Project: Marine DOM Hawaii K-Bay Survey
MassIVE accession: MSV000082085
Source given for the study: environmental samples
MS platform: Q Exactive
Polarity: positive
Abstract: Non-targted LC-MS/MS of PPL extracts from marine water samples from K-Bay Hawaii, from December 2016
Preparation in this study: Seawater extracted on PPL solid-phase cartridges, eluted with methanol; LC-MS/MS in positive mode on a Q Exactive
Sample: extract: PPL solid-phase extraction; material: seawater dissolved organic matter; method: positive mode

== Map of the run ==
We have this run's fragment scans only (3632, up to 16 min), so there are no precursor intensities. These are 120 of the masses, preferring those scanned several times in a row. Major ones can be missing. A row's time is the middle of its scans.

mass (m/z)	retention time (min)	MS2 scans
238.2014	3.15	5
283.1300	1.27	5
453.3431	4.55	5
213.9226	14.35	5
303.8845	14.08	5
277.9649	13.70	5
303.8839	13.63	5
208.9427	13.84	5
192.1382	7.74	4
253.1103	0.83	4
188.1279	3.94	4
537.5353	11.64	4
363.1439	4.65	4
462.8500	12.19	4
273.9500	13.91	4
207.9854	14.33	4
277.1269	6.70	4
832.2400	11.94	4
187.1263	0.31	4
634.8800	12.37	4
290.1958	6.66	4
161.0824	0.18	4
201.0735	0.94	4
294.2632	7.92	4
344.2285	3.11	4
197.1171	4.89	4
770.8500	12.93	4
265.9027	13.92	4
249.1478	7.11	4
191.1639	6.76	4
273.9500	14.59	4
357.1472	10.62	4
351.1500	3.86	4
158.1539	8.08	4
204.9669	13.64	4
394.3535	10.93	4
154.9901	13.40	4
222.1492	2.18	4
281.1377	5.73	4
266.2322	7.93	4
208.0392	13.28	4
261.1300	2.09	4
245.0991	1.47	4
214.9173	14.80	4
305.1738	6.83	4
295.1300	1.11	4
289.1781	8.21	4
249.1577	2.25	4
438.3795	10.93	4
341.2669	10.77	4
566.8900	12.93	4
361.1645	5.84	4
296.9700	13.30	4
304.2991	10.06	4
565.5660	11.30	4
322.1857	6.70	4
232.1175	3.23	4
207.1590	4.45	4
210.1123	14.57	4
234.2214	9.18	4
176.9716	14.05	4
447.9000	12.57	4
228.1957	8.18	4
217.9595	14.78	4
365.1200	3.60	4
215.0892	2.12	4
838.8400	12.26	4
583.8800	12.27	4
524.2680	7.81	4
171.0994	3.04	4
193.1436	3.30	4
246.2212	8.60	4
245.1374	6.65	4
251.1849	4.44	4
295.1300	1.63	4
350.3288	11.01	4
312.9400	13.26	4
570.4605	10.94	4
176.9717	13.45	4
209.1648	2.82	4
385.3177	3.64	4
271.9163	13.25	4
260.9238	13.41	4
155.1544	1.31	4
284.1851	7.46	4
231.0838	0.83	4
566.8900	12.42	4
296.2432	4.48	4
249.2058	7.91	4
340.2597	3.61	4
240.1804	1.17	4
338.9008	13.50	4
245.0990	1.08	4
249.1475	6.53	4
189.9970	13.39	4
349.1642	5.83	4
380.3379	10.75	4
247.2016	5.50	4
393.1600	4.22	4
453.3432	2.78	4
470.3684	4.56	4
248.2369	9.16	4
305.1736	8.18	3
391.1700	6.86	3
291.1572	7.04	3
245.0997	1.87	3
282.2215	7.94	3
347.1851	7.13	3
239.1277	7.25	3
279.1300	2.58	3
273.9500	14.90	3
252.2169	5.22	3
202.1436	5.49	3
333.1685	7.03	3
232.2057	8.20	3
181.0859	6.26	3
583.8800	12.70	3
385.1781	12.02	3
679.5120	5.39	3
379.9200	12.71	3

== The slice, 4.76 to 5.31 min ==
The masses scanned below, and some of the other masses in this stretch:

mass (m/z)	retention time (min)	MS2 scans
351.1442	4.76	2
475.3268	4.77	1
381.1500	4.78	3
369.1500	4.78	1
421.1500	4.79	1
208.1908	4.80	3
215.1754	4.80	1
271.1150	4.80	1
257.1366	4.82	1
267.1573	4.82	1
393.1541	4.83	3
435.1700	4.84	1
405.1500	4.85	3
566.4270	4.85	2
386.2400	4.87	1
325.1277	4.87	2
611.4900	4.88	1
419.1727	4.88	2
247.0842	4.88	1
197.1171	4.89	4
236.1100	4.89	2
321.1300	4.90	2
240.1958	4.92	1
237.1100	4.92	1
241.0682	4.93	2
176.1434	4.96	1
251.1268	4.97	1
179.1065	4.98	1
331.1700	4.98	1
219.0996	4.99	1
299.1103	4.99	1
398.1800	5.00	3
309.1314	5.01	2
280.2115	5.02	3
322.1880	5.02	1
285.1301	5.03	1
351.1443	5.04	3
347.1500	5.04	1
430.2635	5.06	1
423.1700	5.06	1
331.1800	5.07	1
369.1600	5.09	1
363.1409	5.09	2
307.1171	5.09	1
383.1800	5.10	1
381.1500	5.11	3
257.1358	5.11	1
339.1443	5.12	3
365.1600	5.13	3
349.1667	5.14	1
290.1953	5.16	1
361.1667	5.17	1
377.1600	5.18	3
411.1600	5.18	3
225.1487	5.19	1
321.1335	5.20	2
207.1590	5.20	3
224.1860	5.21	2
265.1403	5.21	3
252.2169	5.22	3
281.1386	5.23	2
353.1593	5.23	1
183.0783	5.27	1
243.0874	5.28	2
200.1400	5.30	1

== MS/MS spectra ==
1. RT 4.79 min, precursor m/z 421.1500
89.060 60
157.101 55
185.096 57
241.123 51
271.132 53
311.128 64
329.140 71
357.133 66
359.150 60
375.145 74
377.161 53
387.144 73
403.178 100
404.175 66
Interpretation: Tentative composition C21H25O9+. Confidence 0.87.
Annotated peaks: 89.060 C4H9O2+ | 157.101 C12H13+ | 185.096 C13H13O+ | 241.123 C16H17O2+ | 271.132 C17H19O3+ | 311.128 C19H19O4+ | 329.140 C19H21O5+ (C2H4O4 lost) | 357.133 C20H21O6+ (CH2O2 + H2O lost) | 359.150 C20H23O6+ (CH2O3 lost) | 375.145 C20H23O7+ (CH2O2 lost) | 377.161 C20H25O7+ (CO2 lost)

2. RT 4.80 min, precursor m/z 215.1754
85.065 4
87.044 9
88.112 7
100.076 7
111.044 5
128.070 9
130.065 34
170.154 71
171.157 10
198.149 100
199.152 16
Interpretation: Likely formula C11H22N2O2 ([M+H]+, ion C11H23N2O2+). Confidence 0.95. Class: Fatty Acyls.
Annotated peaks: 85.065 C5H9O+ | 87.044 C4H7O2+ | 88.112 C5H14N+ | 100.076 C5H10NO+ | 111.044 C6H7O2+ | 128.070 C6H10NO2+ (C5H13N lost) | 170.154 C10H20NO+ (CH3NO lost) | 198.149 C11H20NO2+ (NH3 lost)
Candidates for C11H22N2O2 [M+H]+, with the chance of each: N'-pentylhexanediamide, CCCCCNC(=O)CCCCC(N)=O 0.52 | N'-(3-methylbutyl)hexanediamide, CC(C)CCNC(=O)CCCCC(N)=O 0.09 | something else 0.39

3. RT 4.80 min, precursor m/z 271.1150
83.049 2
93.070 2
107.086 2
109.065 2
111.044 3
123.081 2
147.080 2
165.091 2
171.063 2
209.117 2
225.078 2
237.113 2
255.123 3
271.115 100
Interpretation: Likely formula C11H20O6 ([M+Na]+, ion C11H20NaO6+). A better scan would help confirm this. Confidence 0.78.
Annotated peaks: 83.049 C5H7O+ | 93.070 C7H9+ | 107.086 C8H11+ | 109.065 C7H9O+ | 111.044 C6H7O2+ | 123.081 C8H11O+ | 147.080 C10H11O+ | 165.091 C10H13O2+ | 171.063 C6H12NaO4+ | 271.115 C11H20NaO6+ (precursor)

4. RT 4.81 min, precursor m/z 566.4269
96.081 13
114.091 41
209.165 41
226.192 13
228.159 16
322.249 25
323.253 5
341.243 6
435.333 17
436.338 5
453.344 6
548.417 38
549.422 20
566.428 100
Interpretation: [M+H]+ of C30H55N5O5; best candidate, uncertain: O=C1CCCCCNC(=O)CCCCCNC(=O)CCCCCNC(=O)CCCCCNC(=O)CCCCCN1. Confidence 0.57.
Annotated peaks: 96.081 C6H10N+ | 114.091 C6H12NO+ | 209.165 C12H21N2O+ | 226.192 C12H24N3O+ | 228.159 C12H22NO3+ | 322.249 C18H32N3O2+ | 341.243 C18H33N2O4+ | 435.333 C24H43N4O3+ | 453.344 C24H45N4O4+ | 548.417 C30H54N5O4+ (H2O lost) | 549.422 C30H55N5O4+• | 566.428 C30H56N5O5+ (precursor)
Candidates for C30H55N5O5 [M+H]+, with the chance of each: O=C1CCCCCNC(=O)CCCCCNC(=O)CCCCCNC(=O)CCCCCNC(=O)CCCCCN1 0.57 | something else 0.43

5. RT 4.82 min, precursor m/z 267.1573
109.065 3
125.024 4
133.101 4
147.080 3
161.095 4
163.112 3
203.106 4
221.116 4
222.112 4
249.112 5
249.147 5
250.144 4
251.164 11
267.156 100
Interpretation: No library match. Formula: undetermined. Neutral losses: H2O to 249.147, C2H6O to 221.116. Low-mass fragments fit 133.101 C10H13+.

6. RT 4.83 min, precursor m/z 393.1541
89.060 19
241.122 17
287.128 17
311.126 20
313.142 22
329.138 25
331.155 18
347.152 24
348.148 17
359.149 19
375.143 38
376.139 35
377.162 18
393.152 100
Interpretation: Composition C20H25O8+; not identified further. Confidence 0.91.
Annotated peaks: 89.060 C4H9O2+ | 241.122 C16H17O2+ | 287.128 C17H19O4+ | 311.126 C19H19O4+ | 313.142 C19H21O4+ (CH4O4 lost) | 329.138 C19H21O5+ (CH2O2 + H2O lost) | 331.155 C19H23O5+ (CH2O3 lost) | 375.143 C20H23O7+ (H2O lost) | 393.152 C20H25O8+ (precursor)
Candidates for C20H24O8 [M+H]+, with the chance of each: CC1=CC(=O)C(O)C2(C)C3C4(O)OCC35C(=CC(=O)OC5CC12O)C(C)C4O 0.14 | CC1=CC(=O)C(O)C2(C)C1C(O)C1OC(=O)CC3C(C)C4(O)C(=O)OCC31C42 0.03 | something else 0.83

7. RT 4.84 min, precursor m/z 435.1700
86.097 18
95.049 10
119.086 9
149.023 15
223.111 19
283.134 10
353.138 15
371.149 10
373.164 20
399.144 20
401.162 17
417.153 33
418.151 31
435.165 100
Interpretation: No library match. Formula: undetermined. Low-mass fragments fit 119.086 C9H11+, 86.097 C5H12N+. Commonly read as 86.097 (leucine or isoleucine immonium), though other structures fit.

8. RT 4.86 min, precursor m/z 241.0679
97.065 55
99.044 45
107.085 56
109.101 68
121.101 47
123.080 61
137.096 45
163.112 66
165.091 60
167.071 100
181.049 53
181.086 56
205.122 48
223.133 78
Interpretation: [M+Na]+ of C9H14O6; a weak lead is triacetin, CC(=O)OCC(COC(C)=O)OC(C)=O or something close to it. Confidence 0.68.
Annotated peaks: 97.065 C6H9O+ | 99.044 C5H7O2+ | 123.080 C8H11O+ | 167.071 C9H11O3+ | 181.049 C9H9O4+
Candidates for C9H14O6 [M+Na]+, with the chance of each: triacetin, CC(=O)OCC(COC(C)=O)OC(C)=O 0.31 | something else 0.69

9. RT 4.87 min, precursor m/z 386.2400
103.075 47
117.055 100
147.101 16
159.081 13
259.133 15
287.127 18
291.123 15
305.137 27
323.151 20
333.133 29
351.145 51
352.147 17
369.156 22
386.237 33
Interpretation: Tentative composition C16H36NO9+. A better scan would help confirm this.

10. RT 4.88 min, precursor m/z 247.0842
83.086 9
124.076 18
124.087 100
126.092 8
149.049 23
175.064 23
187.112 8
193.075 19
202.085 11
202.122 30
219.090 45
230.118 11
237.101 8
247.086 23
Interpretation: Likely calcium adduct ion: CaC9H19O5+. Confidence 0.63.

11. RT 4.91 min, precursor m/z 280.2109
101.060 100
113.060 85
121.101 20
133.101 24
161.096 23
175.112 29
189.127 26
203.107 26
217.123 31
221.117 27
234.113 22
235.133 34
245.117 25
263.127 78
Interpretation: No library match. Formula: undetermined. Low-mass fragments fit 133.101 C10H13+, 121.101 C9H13+.

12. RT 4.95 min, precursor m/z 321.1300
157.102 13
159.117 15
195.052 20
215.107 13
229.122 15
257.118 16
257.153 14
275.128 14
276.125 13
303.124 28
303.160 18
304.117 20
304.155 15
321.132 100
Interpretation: Tentative composition C15H22NaO6+. Confidence 0.63.
Annotated peaks: 157.102 C12H13+ | 159.117 C12H15+ | 215.107 C14H15O2+ | 229.122 C15H17O2+ | 321.132 C15H22NaO6+ (precursor)

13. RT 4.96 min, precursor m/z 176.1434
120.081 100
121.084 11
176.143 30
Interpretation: Composition C12H18N+; not identified further. Confidence 1.00.
Annotated peaks: 120.081 C8H10N+ (C4H8 lost) | 176.143 C12H18N+ (precursor)

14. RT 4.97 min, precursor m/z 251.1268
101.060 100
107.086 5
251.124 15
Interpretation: Likely formula C14H18O4 ([M+H]+, ion C14H19O4+). Confidence 0.84.
Annotated peaks: 101.060 C5H9O2+ | 107.086 C8H11+

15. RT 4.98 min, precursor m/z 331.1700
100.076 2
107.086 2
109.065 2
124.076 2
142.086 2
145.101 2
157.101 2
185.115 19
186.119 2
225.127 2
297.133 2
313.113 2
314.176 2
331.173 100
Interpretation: Tentative composition C14H28NaO7+. A better scan would help confirm this. Confidence 0.67.
Annotated peaks: 107.086 C8H11+ | 109.065 C7H9O+ | 145.101 C11H13+ | 157.101 C12H13+ | 185.115 C8H18NaO3+ | 331.173 C14H28NaO7+ (precursor)

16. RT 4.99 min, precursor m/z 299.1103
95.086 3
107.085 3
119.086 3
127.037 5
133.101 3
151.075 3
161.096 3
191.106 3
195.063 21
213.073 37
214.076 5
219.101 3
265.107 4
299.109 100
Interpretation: Tentative composition C12H20NaO7+. Confidence 0.56.
Annotated peaks: 95.086 C7H11+ | 107.085 C8H11+ | 119.086 C9H11+ | 127.037 C4H8NaO3+ | 133.101 C10H13+ | 151.075 C9H11O2+ | 161.096 C11H13O+ | 195.063 C8H12NaO4+ | 213.073 C8H14NaO5+ (C4H6O2 lost) | 299.109 C12H20NaO7+ (precursor)

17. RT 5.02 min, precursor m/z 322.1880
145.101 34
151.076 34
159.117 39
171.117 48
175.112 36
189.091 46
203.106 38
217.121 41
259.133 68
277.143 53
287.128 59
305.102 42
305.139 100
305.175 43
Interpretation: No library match. Formula: undetermined. Low-mass fragments fit 171.117 C13H15+, 159.117 C12H15+, 145.101 C11H13+.

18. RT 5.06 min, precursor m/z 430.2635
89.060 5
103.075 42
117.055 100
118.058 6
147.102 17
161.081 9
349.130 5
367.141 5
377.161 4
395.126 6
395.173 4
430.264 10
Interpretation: [M+NH4]+ of C18H36O10; a weak lead is COCCOCCOCCOCCOCCOCCOCCOCC(=O)OC or something close to it. Confidence 0.51. Class: Carboxylic acids and derivatives.
Annotated peaks: 89.060 C4H9O2+ | 103.075 C5H11O2+ | 117.055 C5H9O3+ | 147.102 C7H15O3+ | 161.081 C7H13O4+ | 430.264 C18H40NO10+ (precursor)
Candidates for C18H36O10 [M+NH4]+, with the chance of each: COCCOCCOCCOCCOCCOCCOCCOCC(=O)OC 0.34 | COCCOCCOCCOCCOCCOCCOCCOCCC(=O)O 0.07 | something else 0.59

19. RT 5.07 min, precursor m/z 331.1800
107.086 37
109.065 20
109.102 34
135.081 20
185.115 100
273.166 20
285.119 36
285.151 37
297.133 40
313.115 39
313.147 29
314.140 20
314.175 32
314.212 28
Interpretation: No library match. Formula: undetermined. Low-mass fragments fit 109.102 C8H13+, 107.086 C8H11+.

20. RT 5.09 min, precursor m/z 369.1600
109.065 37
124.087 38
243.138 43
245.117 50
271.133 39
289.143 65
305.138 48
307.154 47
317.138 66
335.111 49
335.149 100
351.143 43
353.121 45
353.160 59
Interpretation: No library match. Formula: undetermined.

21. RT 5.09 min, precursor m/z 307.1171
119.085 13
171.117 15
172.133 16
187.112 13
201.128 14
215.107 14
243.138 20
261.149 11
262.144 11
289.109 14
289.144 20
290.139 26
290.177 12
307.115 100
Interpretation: Tentative composition C14H20NaO6+. A better scan would help confirm this. Confidence 0.69.
Annotated peaks: 119.085 C9H11+ | 171.117 C13H15+ | 187.112 C13H15O+ | 215.107 C14H15O2+ | 307.115 C14H20NaO6+ (precursor)

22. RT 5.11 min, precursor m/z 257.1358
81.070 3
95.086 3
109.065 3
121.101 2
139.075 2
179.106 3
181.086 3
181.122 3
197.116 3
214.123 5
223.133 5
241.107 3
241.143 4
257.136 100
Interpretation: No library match. Formula: undetermined. Neutral losses: C2H4O2 to 197.116. Low-mass fragments fit 121.101 C9H13+, 95.086 C7H11+, 81.070 C6H9+.

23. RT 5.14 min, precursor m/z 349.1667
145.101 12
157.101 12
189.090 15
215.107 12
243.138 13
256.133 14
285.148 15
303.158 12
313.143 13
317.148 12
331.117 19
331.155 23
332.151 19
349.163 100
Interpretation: Likely calcium adduct ion: CaC16H30O4Na+. Confidence 0.52.

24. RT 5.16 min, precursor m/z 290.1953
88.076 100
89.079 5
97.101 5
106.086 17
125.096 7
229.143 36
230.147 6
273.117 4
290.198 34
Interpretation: Likely formula C14H27NO5 ([M+H]+, ion C14H28NO5+). Confidence 0.98.
Annotated peaks: 88.076 C4H10NO+ | 97.101 C7H13+ | 106.086 C4H12NO2+ | 125.096 C8H13O+ | 229.143 C12H21O4+ (C2H7NO lost) | 290.198 C14H28NO5+ (precursor)

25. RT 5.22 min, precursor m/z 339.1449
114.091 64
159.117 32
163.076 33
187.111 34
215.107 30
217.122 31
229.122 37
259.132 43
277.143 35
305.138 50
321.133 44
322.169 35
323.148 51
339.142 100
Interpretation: Likely formula C17H22O7 ([M+H]+, ion C17H23O7+). Confidence 0.92.
Annotated peaks: 159.117 C12H15+ | 163.076 C10H11O2+ | 187.111 C13H15O+ | 215.107 C14H15O2+ | 217.122 C14H17O2+ | 229.122 C15H17O2+ | 259.132 C16H19O3+ (CH4O4 lost) | 277.143 C16H21O4+ (CH2O3 lost) | 321.133 C17H21O6+ (H2O lost) | 339.142 C17H23O7+ (precursor)

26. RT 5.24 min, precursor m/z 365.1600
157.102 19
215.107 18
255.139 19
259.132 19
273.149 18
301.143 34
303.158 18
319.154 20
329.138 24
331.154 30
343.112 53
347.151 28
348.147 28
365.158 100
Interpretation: Tentative composition C19H25O7+. Confidence 0.72.
Annotated peaks: 157.102 C12H13+ | 215.107 C14H15O2+ | 255.139 C17H19O2+ | 259.132 C16H19O3+ | 273.149 C17H21O3+ (C2H4O4 lost) | 301.143 C18H21O4+ (CH2O2 + H2O lost) | 303.158 C18H23O4+ (CH2O3 lost) | 319.154 C18H23O5+ (CH2O2 lost) | 329.138 C19H21O5+ (2 H2O lost) | 347.151 C19H23O6+ (H2O lost) | 365.158 C19H25O7+ (precursor)

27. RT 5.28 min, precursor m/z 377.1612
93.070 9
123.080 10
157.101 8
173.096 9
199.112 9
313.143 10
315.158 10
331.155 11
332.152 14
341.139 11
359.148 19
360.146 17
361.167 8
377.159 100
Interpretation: Tentative composition C20H25O7+. Confidence 0.69.
Annotated peaks: 93.070 C7H9+ | 123.080 C8H11O+ | 157.101 C12H13+ | 173.096 C12H13O+ | 199.112 C14H15O+ | 313.143 C19H21O4+ (CH2O2 + H2O lost) | 315.158 C19H23O4+ (CH2O3 lost) | 331.155 C19H23O5+ (CH2O2 lost) | 341.139 C20H21O5+ (2 H2O lost) | 359.148 C20H23O6+ (H2O lost) | 377.159 C20H25O7+ (precursor)
Candidates for C20H24O7 [M+H]+, with the chance of each: Ailanthone, C=C1C(O)C2(O)OCC34C(CC5C(C)=CC(=O)C(O)C5(C)C23)OC(=O)CC14 0.25 | CC1CC23OC(=O)C4C5(O)OC(C)(CC5C)C(=O)C5=CC2C(O)C1(C)OC543 0.08 | something else 0.67

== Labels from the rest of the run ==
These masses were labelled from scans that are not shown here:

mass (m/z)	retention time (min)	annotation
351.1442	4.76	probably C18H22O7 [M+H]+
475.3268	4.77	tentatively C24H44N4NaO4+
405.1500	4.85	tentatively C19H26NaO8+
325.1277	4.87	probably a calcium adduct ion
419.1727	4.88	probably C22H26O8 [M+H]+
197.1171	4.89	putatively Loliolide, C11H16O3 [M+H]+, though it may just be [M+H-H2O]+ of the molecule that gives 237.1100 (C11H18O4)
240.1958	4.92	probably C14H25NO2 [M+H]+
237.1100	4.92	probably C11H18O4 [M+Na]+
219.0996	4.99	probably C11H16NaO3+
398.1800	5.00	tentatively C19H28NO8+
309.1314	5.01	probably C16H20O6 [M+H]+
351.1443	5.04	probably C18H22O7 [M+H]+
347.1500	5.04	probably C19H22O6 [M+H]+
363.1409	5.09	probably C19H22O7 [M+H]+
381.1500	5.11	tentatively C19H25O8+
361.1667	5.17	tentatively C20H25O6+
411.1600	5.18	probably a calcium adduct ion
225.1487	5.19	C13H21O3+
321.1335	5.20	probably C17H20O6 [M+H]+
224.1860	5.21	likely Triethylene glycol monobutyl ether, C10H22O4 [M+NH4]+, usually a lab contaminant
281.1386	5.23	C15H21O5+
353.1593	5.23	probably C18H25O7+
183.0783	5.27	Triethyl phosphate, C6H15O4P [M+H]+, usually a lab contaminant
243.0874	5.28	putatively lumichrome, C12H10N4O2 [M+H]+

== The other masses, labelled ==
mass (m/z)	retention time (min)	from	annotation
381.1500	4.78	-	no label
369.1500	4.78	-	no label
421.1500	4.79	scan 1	tentatively C21H25O9+
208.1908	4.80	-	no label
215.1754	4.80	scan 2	probably C11H22N2O2 [M+H]+
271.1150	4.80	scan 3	probably C11H20O6 [M+Na]+
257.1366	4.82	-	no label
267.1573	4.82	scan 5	no label
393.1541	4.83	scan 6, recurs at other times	C20H25O8+ (perhaps background, or a peak's tail)
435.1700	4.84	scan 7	no label
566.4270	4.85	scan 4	tentatively O=C1CCCCCNC(=O)CCCCCNC(=O)CCCCCNC(=O)CCCCCNC(=O)CCCCCN1, C30H55N5O5 [M+H]+, usually a lab contaminant
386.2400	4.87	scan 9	tentatively C16H36NO9+
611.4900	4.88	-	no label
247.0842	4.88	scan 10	probably a calcium adduct ion
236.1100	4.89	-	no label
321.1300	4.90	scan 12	tentatively C15H22NaO6+
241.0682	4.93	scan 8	tentatively triacetin or an isomer, C9H14O6 [M+Na]+
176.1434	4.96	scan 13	C12H18N+
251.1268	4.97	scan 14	probably C14H18O4 [M+H]+
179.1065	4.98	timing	probably [M+H-2H2O]+ of the molecule that gives 237.1100 (C11H18O4)
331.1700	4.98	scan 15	tentatively C14H28NaO7+
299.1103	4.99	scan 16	tentatively C12H20NaO7+
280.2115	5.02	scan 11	no label
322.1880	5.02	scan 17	no label
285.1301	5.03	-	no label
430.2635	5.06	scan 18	tentatively COCCOCCOCCOCCOCCOCCOCCOCC(=O)OC or an isomer, C18H36O10 [M+NH4]+, usually a lab contaminant
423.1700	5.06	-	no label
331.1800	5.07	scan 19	no label
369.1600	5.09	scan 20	no label
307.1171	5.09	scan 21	tentatively C14H20NaO6+
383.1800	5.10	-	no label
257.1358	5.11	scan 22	no label
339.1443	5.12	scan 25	probably C17H22O7 [M+H]+
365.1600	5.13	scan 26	tentatively C19H25O7+
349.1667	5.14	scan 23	probably a calcium adduct ion
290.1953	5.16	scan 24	probably C14H27NO5 [M+H]+
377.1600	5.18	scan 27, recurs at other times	tentatively C20H25O7+ (perhaps background, or a peak's tail)
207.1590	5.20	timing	probably [M+H]+ of the molecule that gives 224.1860 (likely Triethylene glycol monobutyl ether), usually a lab contaminant
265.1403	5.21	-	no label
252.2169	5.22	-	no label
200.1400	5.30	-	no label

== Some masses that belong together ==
- At 4.92 min, 2 masses probably come from one molecule, C11H18O4: 237.1100 [M+Na]+ and 179.1065 [M+H-2H2O]+.
- At 5.21 min, 2 masses probably come from one molecule, likely Triethylene glycol monobutyl ether (C10H22O4), usually a lab contaminant: 224.1860 [M+NH4]+ and 207.1590 [M+H]+.